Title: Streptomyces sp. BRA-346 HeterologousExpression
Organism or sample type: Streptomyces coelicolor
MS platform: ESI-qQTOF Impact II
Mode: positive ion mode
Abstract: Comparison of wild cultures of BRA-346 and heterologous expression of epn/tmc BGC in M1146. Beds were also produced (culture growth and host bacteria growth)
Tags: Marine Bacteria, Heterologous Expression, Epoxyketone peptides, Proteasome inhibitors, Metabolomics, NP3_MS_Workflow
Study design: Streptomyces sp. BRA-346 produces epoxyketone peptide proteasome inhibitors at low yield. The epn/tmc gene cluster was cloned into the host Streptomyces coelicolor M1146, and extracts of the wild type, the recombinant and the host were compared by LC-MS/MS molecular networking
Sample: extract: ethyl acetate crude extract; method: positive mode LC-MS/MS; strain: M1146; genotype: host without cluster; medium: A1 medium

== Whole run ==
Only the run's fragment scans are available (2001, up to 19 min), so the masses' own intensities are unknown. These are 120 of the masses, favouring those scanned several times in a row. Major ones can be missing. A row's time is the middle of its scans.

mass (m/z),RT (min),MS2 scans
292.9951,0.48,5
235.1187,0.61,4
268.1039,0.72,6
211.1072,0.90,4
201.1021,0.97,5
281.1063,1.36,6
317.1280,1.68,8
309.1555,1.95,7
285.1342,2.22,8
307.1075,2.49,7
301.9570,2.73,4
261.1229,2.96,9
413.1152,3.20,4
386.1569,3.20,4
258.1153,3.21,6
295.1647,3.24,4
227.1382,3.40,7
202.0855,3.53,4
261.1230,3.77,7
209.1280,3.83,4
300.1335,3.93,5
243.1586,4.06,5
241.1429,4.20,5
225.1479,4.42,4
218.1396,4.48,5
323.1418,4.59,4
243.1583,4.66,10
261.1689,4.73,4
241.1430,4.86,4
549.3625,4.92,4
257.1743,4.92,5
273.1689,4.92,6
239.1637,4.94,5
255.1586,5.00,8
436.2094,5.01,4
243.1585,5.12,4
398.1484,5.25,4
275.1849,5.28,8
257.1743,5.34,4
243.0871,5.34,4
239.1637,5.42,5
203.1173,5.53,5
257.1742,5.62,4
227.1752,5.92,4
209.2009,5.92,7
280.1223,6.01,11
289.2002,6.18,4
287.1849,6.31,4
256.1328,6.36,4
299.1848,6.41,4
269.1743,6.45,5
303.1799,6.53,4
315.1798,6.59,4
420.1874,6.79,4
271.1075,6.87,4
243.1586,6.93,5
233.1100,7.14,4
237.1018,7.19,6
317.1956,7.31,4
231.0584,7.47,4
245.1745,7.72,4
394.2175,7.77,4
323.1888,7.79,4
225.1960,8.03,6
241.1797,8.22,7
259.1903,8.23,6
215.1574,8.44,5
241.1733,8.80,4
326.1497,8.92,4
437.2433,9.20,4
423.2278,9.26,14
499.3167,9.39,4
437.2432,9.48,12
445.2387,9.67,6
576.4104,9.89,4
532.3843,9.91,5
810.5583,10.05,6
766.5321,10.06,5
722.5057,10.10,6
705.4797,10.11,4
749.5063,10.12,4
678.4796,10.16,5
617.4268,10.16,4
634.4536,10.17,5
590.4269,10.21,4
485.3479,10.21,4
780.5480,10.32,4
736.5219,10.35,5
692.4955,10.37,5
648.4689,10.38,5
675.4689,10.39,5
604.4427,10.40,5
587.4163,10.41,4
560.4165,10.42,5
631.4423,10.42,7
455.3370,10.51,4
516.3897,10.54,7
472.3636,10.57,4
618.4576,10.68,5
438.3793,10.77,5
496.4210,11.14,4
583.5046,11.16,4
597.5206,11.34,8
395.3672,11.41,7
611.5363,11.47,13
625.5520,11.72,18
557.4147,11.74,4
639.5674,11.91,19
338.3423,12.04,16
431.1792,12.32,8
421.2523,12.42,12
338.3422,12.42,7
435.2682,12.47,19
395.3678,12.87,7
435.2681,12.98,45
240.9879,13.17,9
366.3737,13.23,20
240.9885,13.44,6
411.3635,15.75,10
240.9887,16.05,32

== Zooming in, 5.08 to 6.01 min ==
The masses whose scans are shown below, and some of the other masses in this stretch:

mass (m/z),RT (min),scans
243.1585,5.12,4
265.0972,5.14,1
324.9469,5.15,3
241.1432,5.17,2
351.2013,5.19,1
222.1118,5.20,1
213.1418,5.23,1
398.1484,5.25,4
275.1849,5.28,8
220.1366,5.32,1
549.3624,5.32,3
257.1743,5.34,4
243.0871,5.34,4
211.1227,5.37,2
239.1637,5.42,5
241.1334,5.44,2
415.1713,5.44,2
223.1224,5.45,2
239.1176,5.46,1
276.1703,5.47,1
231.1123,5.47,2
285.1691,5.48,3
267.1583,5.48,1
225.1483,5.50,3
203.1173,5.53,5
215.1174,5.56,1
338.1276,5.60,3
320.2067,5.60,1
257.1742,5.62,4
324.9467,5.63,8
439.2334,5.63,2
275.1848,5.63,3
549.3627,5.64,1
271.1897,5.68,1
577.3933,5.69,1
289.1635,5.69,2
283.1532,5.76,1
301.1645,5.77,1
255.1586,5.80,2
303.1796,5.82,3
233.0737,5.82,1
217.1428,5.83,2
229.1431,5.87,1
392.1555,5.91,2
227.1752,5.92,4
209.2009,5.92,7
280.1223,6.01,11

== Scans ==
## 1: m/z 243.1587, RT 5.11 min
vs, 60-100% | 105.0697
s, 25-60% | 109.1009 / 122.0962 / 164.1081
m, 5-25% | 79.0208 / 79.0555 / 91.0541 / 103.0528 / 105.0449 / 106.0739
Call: C13H23O4+; most likely C13H22O4 as [M+H]+. No structure assigned. This scan alone may not settle the call. (p = 0.85).
Peak assignments:
91.0541 C7H7+
105.0697 C8H9+
109.1009 C8H13+ (C5H10O4 lost)

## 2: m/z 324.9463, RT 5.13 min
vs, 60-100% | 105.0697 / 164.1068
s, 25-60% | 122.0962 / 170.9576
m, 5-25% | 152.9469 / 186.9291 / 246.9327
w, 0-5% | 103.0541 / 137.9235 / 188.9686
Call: Likely inorganic or metal-containing ion. This scan alone may not settle the call. (p = 0.74)

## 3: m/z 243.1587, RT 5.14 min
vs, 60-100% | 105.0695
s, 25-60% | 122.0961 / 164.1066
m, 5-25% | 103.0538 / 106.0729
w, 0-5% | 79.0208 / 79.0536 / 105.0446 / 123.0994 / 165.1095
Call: C13H23O4+; most likely C13H22O4 as [M+H]+. No structure assigned. This scan alone may not settle the call. (p = 0.84).
Peak assignments:
79.0536 C6H7+ (C7H16O4 lost)
103.0538 C8H7+
105.0695 C8H9+

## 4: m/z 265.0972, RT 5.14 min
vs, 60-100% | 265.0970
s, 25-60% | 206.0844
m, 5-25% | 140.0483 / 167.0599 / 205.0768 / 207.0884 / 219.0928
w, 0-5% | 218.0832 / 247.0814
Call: Likely Perlolyrine, OCc1ccc(-c2nccc3c2[nH]c2ccccc23)o1 (C16H12N2O2, [M+H]+). (p = 0.77).
Structure candidates for C16H12N2O2 [M+H]+, most likely first:
77% Perlolyrine, OCc1ccc(-c2nccc3c2[nH]c2ccccc23)o1
3% [2-(9H-pyrido[3,4-b]indol-1-yl)furan-3-yl]methanol, OCc1ccoc1-c1nccc2c1[nH]c1ccccc12
20% something else
Peak assignments:
167.0599 C11H7N2+ (piece *c1nccc2c1[nH]c1ccccc12)
205.0768 C14H9N2+ (C2H4O2 lost)
206.0844 C14H10N2+•
218.0832 C15H10N2+•
265.0970 C16H13N2O2+ (precursor)

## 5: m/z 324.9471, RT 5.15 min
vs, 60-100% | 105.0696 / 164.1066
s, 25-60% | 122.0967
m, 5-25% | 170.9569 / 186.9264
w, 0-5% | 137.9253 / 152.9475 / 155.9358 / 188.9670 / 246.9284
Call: Likely inorganic or metal-containing ion. This scan alone may not settle the call. (p = 0.78)

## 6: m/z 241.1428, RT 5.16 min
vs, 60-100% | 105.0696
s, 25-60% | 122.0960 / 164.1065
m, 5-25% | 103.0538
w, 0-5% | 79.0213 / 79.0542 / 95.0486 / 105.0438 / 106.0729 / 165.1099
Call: Fragments with one fitting formula: 122.0960 C8H12N+, 105.0696 C8H9+.

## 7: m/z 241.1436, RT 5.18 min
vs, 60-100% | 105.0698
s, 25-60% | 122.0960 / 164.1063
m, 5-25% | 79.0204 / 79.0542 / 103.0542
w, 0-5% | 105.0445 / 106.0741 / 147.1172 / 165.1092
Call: Fragments with one fitting formula: 122.0960 C8H12N+, 105.0698 C8H9+, 79.0542 C6H7+. Tentative formulas, best first: C14H17N4+ 0.26.

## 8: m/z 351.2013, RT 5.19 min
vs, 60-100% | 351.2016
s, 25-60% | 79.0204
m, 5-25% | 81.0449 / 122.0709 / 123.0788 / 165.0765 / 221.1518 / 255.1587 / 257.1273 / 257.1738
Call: Fragments with one fitting formula: 122.0709 C6H8N3+, 81.0449 C4H5N2+.

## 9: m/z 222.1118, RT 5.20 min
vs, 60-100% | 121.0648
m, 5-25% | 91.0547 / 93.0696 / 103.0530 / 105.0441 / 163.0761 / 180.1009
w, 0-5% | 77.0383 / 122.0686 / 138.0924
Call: Composition C12H16NO3+; not identified further. (p = 1.00).
Peak assignments:
91.0547 C7H7+ (C5H9NO3 lost)
93.0696 C7H9+ (C5H7NO3 lost)
121.0648 C8H9O+ (C4H7NO2 lost)
163.0761 C10H11O2+ (C2H5NO lost)

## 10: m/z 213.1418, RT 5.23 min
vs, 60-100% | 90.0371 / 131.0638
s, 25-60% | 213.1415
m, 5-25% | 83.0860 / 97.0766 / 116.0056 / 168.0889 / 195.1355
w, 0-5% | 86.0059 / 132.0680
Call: C11H21N2S+; most likely C11H20N2S as [M+H]+. No structure assigned. (p = 0.92).
Peak assignments:
83.0860 C6H11+ (C5H10N2S lost)
86.0059 C3H4NS+ (C8H17N lost)
90.0371 C3H8NS+ (C8H13N lost)
97.0766 C5H9N2+ (C6H12S lost)
131.0638 C5H11N2S+ (C6H10 lost)
213.1415 C11H21N2S+ (precursor)

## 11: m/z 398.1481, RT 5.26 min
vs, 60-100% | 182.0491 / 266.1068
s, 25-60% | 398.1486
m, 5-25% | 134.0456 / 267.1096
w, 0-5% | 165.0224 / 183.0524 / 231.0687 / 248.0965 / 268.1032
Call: Tentatively 2-Methylthioribosyl-trans-zeatin, CSc1nc(NCC=C(C)CO)c2ncn(C3OC(CO)C(O)C3O)c2n1 (C16H23N5O5S, [M+H]+). (p = 0.70).
Structure candidates for C16H23N5O5S [M+H]+, most likely first:
70% 2-Methylthioribosyl-trans-zeatin, CSc1nc(NCC=C(C)CO)c2ncn(C3OC(CO)C(O)C3O)c2n1
30% something else
Peak assignments:
248.0965 C11H14N5S+ (C5H10O5 lost)
266.1068 C11H16N5OS+ (C5H8O4 lost)
398.1486 C16H24N5O5S+ (precursor)

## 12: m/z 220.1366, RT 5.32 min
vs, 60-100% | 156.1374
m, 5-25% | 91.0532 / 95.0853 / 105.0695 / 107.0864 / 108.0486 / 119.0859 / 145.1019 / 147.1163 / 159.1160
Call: Unknown.

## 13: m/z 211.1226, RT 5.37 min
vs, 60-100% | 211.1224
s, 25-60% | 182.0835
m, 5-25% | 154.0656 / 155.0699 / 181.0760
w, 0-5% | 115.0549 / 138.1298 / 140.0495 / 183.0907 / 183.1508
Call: Tentatively 1-propyl-9H-pyrido[3,4-b]indole, CCCc1nccc2c1[nH]c1ccccc12 (C14H14N2, [M+H]+). (p = 0.67).
Structure candidates for C14H14N2 [M+H]+, most likely first:
67% 1-propyl-9H-pyrido[3,4-b]indole, CCCc1nccc2c1[nH]c1ccccc12
33% something else
Peak assignments:
115.0549 C9H7+ (C5H8N2 lost)
140.0495 C10H6N+ (C4H9N lost)
154.0656 C11H8N+ (C3H7N lost)
181.0760 C12H9N2+ (C2H6 lost)
182.0835 C12H10N2+•
183.0907 C12H11N2+ (C2H4 lost)
211.1224 C14H15N2+ (precursor)

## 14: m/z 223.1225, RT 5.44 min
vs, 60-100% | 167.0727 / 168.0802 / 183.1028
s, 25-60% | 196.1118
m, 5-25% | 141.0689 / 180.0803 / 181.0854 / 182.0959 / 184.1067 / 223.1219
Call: C15H15N2+; most likely C15H14N2 as [M+H]+. No structure assigned. (p = 0.97).
Peak assignments:
141.0689 C11H9+ (C4H6N2 lost)
167.0727 C12H9N+•
168.0802 C12H10N+ (C3H5N lost)
180.0803 C13H10N+ (C2H5N lost)
182.0959 C13H12N+ (C2H3N lost)
196.1118 C14H14N+ (HCN lost)
223.1219 C15H15N2+ (precursor)

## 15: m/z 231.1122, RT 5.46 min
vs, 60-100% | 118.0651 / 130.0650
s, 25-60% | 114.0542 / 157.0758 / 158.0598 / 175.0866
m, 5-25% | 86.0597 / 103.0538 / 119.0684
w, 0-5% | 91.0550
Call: Likely N-[2-(1H-indol-3-yl)-2-oxoethyl]propanamide, CCC(=O)NCC(=O)c1c[nH]c2ccccc12 (C13H14N2O2, [M+H]+). (p = 0.74). Likely class: Indoles and derivatives.
Structure candidates for C13H14N2O2 [M+H]+, most likely first:
74% N-[2-(1H-indol-3-yl)-2-oxoethyl]propanamide, CCC(=O)NCC(=O)c1c[nH]c2ccccc12
26% something else
Peak assignments:
86.0597 C4H8NO+ (piece *CNC(=O)CC)
91.0550 C7H7+ (C6H8N2O2 lost)
103.0538 C8H7+ (C5H8N2O2 lost)
114.0542 C5H8NO2+ (piece *C(=O)CNC(=O)CC)
118.0651 C8H8N+ (piece *c1c[nH]c2ccccc12)
130.0650 C9H8N+ indolylmethyl (quinolinium)
157.0758 C10H9N2+ (C3H6O2 lost)
158.0598 C10H8NO+ (piece *CC(=O)c1c[nH]c2ccccc12)
175.0866 C10H11N2O+ (piece *NCC(=O)c1c[nH]c2ccccc12)

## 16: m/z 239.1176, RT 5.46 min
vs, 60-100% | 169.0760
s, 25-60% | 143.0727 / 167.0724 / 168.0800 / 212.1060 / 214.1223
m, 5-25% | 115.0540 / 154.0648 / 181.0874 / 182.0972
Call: C15H15N2O+; most likely C15H14N2O as [M+H]+. No structure assigned. (p = 0.83).
Structure candidates for C15H14N2O [M+H]+, most likely first:
10% Semaxanib, Cc1cc(C)c(C=C2C(O)=Nc3ccccc32)[nH]1
8% 3,6,7,12-tetrahydro-2H-indolo[2,3-a]quinolizin-4-one, O=C1CCC=C2c3[nH]c4ccccc4c3CCN12
82% something else
Peak assignments:
115.0540 C9H7+ (C6H8N2O lost)
143.0727 C10H9N+•
154.0648 C11H8N+ (C4H7NO lost)
167.0724 C12H9N+•
168.0800 C12H10N+ (C3H5NO lost)
169.0760 C11H9N2+ (C4H6O lost)
182.0972 C13H12N+ (C2H3NO lost)

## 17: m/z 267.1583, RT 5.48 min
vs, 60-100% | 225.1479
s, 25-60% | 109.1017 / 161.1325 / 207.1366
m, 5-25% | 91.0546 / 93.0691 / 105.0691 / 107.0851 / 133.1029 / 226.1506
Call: Ion formula probably C15H23O4+. (p = 0.84).
Peak assignments:
91.0546 C7H7+ (C8H16O4 lost)
93.0691 C7H9+ (C8H14O4 lost)
105.0691 C8H9+ (C7H14O4 lost)
107.0851 C8H11+ (C7H12O4 lost)
109.1017 C8H13+ (C7H10O4 lost)
161.1325 C12H17+ (C3H6O4 lost)
225.1479 C13H21O3+ (C2H2O lost)

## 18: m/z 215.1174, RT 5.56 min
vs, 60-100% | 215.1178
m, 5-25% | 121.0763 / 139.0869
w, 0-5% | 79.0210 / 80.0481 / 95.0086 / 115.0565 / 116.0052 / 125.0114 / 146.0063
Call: Ion formula probably C13H15N2O+.

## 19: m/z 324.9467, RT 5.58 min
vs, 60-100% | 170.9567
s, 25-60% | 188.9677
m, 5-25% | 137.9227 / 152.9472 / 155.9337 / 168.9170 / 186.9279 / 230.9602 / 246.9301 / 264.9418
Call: Likely inorganic or metal-containing ion. (p = 0.80)

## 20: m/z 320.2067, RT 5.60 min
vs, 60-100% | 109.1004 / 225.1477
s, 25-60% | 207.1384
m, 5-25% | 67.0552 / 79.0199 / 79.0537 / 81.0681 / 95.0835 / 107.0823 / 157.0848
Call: Ion formula probably C15H30NO6+. (p = 0.74).
Structure candidates for C15H26O6 [M+NH4]+, most likely first:
16% ascr#3, CC(CCCCC=CC(=O)O)OC1OC(C)C(O)CC1O
84% something else
Peak assignments:
67.0552 C5H7+
79.0537 C6H7+
109.1004 C8H13+
207.1384 C13H19O2+
225.1477 C13H21O3+

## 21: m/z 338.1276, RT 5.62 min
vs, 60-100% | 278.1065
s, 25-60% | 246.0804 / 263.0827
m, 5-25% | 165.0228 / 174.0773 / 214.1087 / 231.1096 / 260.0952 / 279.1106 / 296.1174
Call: Precursor loses C2H2O to 296.1174, C2H4O2 to 278.1065. Fragments with one fitting formula: 174.0773 C8H8N5+. Tentative formulas, best first: C14H20N5O3S+ 0.08.

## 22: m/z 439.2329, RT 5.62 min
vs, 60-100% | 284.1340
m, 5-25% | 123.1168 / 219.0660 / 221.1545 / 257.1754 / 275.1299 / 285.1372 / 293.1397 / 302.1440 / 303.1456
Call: Fragments with one fitting formula: 123.1168 C9H15+.

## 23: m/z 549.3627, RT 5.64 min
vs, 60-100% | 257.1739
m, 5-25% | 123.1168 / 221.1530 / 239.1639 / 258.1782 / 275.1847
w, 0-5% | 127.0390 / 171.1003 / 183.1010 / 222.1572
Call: Composition C28H53O10+; not identified further. (p = 0.98).
Peak assignments:
123.1168 C9H15+
221.1530 C14H21O2+
239.1639 C14H23O3+
257.1739 C14H25O4+
275.1847 C14H27O5+

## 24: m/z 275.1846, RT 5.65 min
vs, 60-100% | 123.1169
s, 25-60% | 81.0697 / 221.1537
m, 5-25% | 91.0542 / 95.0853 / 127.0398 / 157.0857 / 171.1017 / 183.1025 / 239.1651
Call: C14H27O5+; most likely C14H26O5 as [M+H]+. No structure assigned. (p = 0.98). Likely class: Fatty Acyls.
Peak assignments:
81.0697 C6H9+ (C8H18O5 lost)
91.0542 C7H7+
95.0853 C7H11+ (C7H16O5 lost)
123.1169 C9H15+ (C5H12O5 lost)
127.0398 C6H7O3+
157.0857 C8H13O3+ (C6H14O2 lost)
171.1017 C9H15O3+ (C5H12O2 lost)
221.1537 C14H21O2+ (3 H2O lost)
239.1651 C14H23O3+ (2 H2O lost)

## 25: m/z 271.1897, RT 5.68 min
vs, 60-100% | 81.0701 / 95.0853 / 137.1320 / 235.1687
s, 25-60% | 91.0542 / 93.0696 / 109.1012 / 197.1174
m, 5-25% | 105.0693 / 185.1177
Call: Composition C15H27O4+; not identified further. (p = 1.00).
Peak assignments:
81.0701 C6H9+ (C9H18O4 lost)
91.0542 C7H7+
93.0696 C7H9+ (C8H18O4 lost)
95.0853 C7H11+ (C8H16O4 lost)
105.0693 C8H9+
109.1012 C8H13+ (C7H14O4 lost)
137.1320 C10H17+ (C5H10O4 lost)
185.1177 C10H17O3+ (C5H10O lost)
197.1174 C11H17O3+ (C4H10O lost)
235.1687 C15H23O2+ (2 H2O lost)

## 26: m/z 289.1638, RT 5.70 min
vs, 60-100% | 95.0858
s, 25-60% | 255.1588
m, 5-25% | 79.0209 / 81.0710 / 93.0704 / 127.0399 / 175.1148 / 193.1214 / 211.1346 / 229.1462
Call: Fragments with one fitting formula: 95.0858 C7H11+, 93.0704 C7H9+. Tentative formulas, best first: C14H25O6+ 0.36.

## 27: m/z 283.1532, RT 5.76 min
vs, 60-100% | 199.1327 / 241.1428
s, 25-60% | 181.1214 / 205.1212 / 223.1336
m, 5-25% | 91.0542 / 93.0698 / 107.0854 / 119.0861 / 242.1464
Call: Ion formula probably C15H23O5+. (p = 0.86).
Structure candidates for C15H22O5 [M+H]+, most likely first:
19% artemisinin, CC1CCC2C(C)C(=O)OC3OC4(C)CCC1C32OO4
81% something else
Peak assignments:
91.0542 C7H7+ (C8H16O5 lost)
93.0698 C7H9+ (C8H14O5 lost)
107.0854 C8H11+ (C7H12O5 lost)
119.0861 C9H11+ (C6H12O5 lost)
181.1214 C11H17O2+ (C4H6O3 lost)
199.1327 C11H19O3+ (C4H4O2 lost)
223.1336 C13H19O3+ (C2H4O2 lost)
241.1428 C13H21O4+ (C2H2O lost)

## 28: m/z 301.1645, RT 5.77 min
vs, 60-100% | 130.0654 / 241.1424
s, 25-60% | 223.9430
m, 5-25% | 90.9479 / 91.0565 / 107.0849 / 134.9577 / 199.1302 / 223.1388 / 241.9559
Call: Ion formula probably C15H25O6+. This ion alone may not settle the call. Much of the strong signal is not assigned to this ion.

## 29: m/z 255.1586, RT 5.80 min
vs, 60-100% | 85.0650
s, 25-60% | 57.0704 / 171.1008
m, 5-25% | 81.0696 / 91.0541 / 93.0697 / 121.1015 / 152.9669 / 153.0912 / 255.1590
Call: Ion formula probably C14H23O4+. (p = 0.65).
Structure candidates for C14H22O4 [M+H]+, most likely first:
13% 2,11-dimethyldodecane-4,6,7,9-tetrone, CC(C)CC(=O)CC(=O)C(=O)CC(=O)CC(C)C
4% CC(C)CCC1OC(=O)C(C(=O)CC(C)C)=C1O
83% something else
Peak assignments:
57.0704 C4H9+ (C10H14O4 lost)
81.0696 C6H9+ (C8H14O4 lost)
85.0650 C5H9O+ (C9H14O3 lost)
91.0541 C7H7+ (C7H16O4 lost)
93.0697 C7H9+ (C7H14O4 lost)
121.1015 C9H13+ (C5H10O4 lost)
153.0912 C9H13O2+ (C5H10O2 lost)
171.1008 C9H15O3+ (C5H8O lost)
255.1590 C14H23O4+ (precursor)

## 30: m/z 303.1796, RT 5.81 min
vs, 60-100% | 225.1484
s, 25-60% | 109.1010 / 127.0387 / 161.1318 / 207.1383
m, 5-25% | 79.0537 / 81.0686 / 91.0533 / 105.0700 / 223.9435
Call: C15H27O6+; most likely C15H26O6 as [M+H]+. No structure assigned. (p = 0.94).
Peak assignments:
79.0537 C6H7+
91.0533 C7H7+
105.0700 C8H9+
109.1010 C8H13+ (C7H14O6 lost)
127.0387 C6H7O3+ (C9H20O3 lost)
161.1318 C12H17+
207.1383 C13H19O2+
225.1484 C13H21O3+ (C2H6O3 lost)

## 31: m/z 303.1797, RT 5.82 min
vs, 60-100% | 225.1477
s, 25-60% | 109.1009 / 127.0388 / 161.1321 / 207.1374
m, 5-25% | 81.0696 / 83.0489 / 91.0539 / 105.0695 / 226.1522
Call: C15H27O6+; most likely C15H26O6 as [M+H]+. No structure assigned. (p = 0.95).
Peak assignments:
81.0696 C6H9+
83.0489 C5H7O+
91.0539 C7H7+
105.0695 C8H9+
109.1009 C8H13+ (C7H14O6 lost)
127.0388 C6H7O3+ (C9H20O3 lost)
161.1321 C12H17+
207.1374 C13H19O2+
225.1477 C13H21O3+ (C2H6O3 lost)

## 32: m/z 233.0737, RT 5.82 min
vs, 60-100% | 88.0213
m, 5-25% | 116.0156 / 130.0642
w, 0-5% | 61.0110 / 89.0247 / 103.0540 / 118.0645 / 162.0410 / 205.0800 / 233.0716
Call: C12H13N2OS+; most likely C12H12N2OS as [M+H]+. No structure assigned. (p = 0.96).
Structure candidates for C12H12N2OS [M+H]+, most likely first:
8% O=C1NCCSC1c1c[nH]c2ccccc12 (in silico)
5% O=C1SCCNC1c1c[nH]c2ccccc12 (in silico)
4% O=CN1CCSC1c1c[nH]c2ccccc12 (in silico)
83% something else
Peak assignments:
88.0213 C3H6NS+ (C9H7NO lost)
116.0156 C4H6NOS+ (C8H7N lost)
130.0642 C9H8N+ (C3H5NOS lost)
205.0800 C11H13N2S+ (CO lost)
233.0716 C12H13N2OS+ (precursor)

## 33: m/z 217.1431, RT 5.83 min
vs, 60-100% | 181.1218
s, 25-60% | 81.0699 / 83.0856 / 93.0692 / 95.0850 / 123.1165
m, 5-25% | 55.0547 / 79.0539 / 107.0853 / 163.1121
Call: C11H21O4+; most likely C11H20O4 as [M+H]+. No structure assigned. (p = 0.95).
Peak assignments:
55.0547 C4H7+ (C7H14O4 lost)
79.0539 C6H7+
81.0699 C6H9+ (C5H12O4 lost)
83.0856 C6H11+ (C5H10O4 lost)
93.0692 C7H9+
95.0850 C7H11+ (C4H10O4 lost)
107.0853 C8H11+
123.1165 C9H15+ (C2H6O4 lost)
163.1121 C11H15O+ (3 H2O lost)
181.1218 C11H17O2+ (2 H2O lost)

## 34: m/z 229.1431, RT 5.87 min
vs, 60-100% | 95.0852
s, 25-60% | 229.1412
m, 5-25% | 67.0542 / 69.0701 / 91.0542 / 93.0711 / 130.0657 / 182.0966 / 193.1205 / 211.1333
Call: C12H21O4+; most likely C12H20O4 as [M+H]+. No structure assigned. (p = 0.90).
Peak assignments:
67.0542 C5H7+ (C7H14O4 lost)
69.0701 C5H9+ (C7H12O4 lost)
91.0542 C7H7+
95.0852 C7H11+ (C5H10O4 lost)
211.1333 C12H19O3+ (H2O lost)
229.1412 C12H21O4+ (precursor)

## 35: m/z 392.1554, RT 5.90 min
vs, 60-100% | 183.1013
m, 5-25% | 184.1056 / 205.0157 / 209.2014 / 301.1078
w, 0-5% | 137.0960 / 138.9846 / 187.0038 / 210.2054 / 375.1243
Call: Ion formula probably C16H26NO10+. (p = 0.51).
Peak assignments:
183.1013 C10H15O3+

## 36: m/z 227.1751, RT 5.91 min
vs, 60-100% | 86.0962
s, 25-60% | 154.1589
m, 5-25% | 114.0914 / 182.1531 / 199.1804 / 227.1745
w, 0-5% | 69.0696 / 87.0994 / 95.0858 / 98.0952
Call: Composition C12H23N2O2+; not identified further. (p = 1.00). Likely class: Carboxylic acids and derivatives.
Peak assignments:
86.0962 C5H12N+ (C7H11NO2 lost)
114.0914 C6H12NO+ (C6H11NO lost)
154.1589 C10H20N+ (C2H3NO2 lost)
182.1531 C11H20NO+ (CH3NO lost)
199.1804 C11H23N2O+ (CO lost)
227.1745 C12H23N2O2+ (precursor)

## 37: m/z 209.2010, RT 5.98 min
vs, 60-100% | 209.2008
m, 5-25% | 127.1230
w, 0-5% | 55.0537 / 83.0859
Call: C13H25N2+; most likely C13H24N2 as [M+H]+. No structure assigned. (p = 0.84).
Peak assignments:
55.0537 C4H7+ (C9H18N2 lost)
83.0859 C6H11+ (C7H14N2 lost)
127.1230 C7H15N2+ (C6H10 lost)
209.2008 C13H25N2+ (precursor)

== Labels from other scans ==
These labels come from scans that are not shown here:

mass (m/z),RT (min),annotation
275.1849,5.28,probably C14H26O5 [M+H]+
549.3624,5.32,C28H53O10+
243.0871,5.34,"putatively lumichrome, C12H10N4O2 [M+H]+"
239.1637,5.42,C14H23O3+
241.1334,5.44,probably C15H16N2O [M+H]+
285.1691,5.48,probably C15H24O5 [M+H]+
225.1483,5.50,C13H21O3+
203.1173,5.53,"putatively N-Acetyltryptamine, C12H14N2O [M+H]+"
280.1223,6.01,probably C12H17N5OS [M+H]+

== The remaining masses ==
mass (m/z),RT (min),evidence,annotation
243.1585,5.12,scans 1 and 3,probably C13H22O4 [M+H]+
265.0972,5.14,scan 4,"likely Perlolyrine, C16H12N2O2 [M+H]+"
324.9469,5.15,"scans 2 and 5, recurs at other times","probably an inorganic or metal-containing ion (perhaps background, or a peak's tail)"
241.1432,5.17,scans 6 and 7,no label
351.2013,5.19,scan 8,no label
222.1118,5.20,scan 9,C12H16NO3+
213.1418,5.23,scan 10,probably C11H20N2S [M+H]+
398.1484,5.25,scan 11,"tentatively 2-Methylthioribosyl-trans-zeatin, C16H23N5O5S [M+H]+"
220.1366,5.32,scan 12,no label
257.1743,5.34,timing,probably [M+H-H2O]+ of the molecule that gives 275.1849 (C14H26O5)
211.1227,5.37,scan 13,"tentatively 1-propyl-9H-pyrido[3,4-b]indole, C14H14N2 [M+H]+"
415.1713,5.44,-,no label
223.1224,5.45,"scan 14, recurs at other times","probably C15H14N2 [M+H]+ (perhaps background, or a peak's tail)"
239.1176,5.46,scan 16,probably C15H14N2O [M+H]+
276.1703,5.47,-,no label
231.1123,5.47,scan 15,"likely N-[2-(1H-indol-3-yl)-2-oxoethyl]propanamide, C13H14N2O2 [M+H]+"
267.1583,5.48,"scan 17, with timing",probably [M+H-H2O]+ of the molecule that gives 285.1691 (C15H24O5)
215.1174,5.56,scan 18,tentatively C13H15N2O+
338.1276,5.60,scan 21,no label
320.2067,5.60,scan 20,tentatively C15H30NO6+
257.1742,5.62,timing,probably [M+H-H2O]+ of the molecule that gives 275.1848 (C14H26O5)
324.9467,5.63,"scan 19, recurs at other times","probably an inorganic or metal-containing ion (perhaps background, or a peak's tail)"
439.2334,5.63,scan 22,no label
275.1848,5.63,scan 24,probably C14H26O5 [M+H]+
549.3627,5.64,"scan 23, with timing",probably [2M+H]+ of the molecule that gives 275.1848 (C14H26O5)
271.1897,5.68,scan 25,C15H27O4+
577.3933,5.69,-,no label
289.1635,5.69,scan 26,no label
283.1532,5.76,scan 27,tentatively C15H23O5+
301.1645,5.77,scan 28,tentatively C15H25O6+ (the spectrum may be mixed)
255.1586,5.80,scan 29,tentatively C14H23O4+
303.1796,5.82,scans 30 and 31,probably C15H26O6 [M+H]+
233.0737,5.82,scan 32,probably C12H12N2OS [M+H]+
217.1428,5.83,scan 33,probably C11H20O4 [M+H]+
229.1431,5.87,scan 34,probably C12H20O4 [M+H]+
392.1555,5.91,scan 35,tentatively C16H26NO10+
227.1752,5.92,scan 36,C12H23N2O2+
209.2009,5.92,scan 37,probably C13H24N2 [M+H]+

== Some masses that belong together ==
- At 5.28 min, 2 masses probably come from one molecule, C14H26O5: 275.1849 [M+H]+ and 257.1743 [M+H-H2O]+.
- At 5.48 min, 2 masses probably come from one molecule, C15H24O5: 285.1691 [M+H]+ and 267.1583 [M+H-H2O]+.
- At 5.63 min, 3 masses probably come from one molecule, C14H26O5: 275.1848 [M+H]+, 257.1742 [M+H-H2O]+ and 549.3627 [2M+H]+.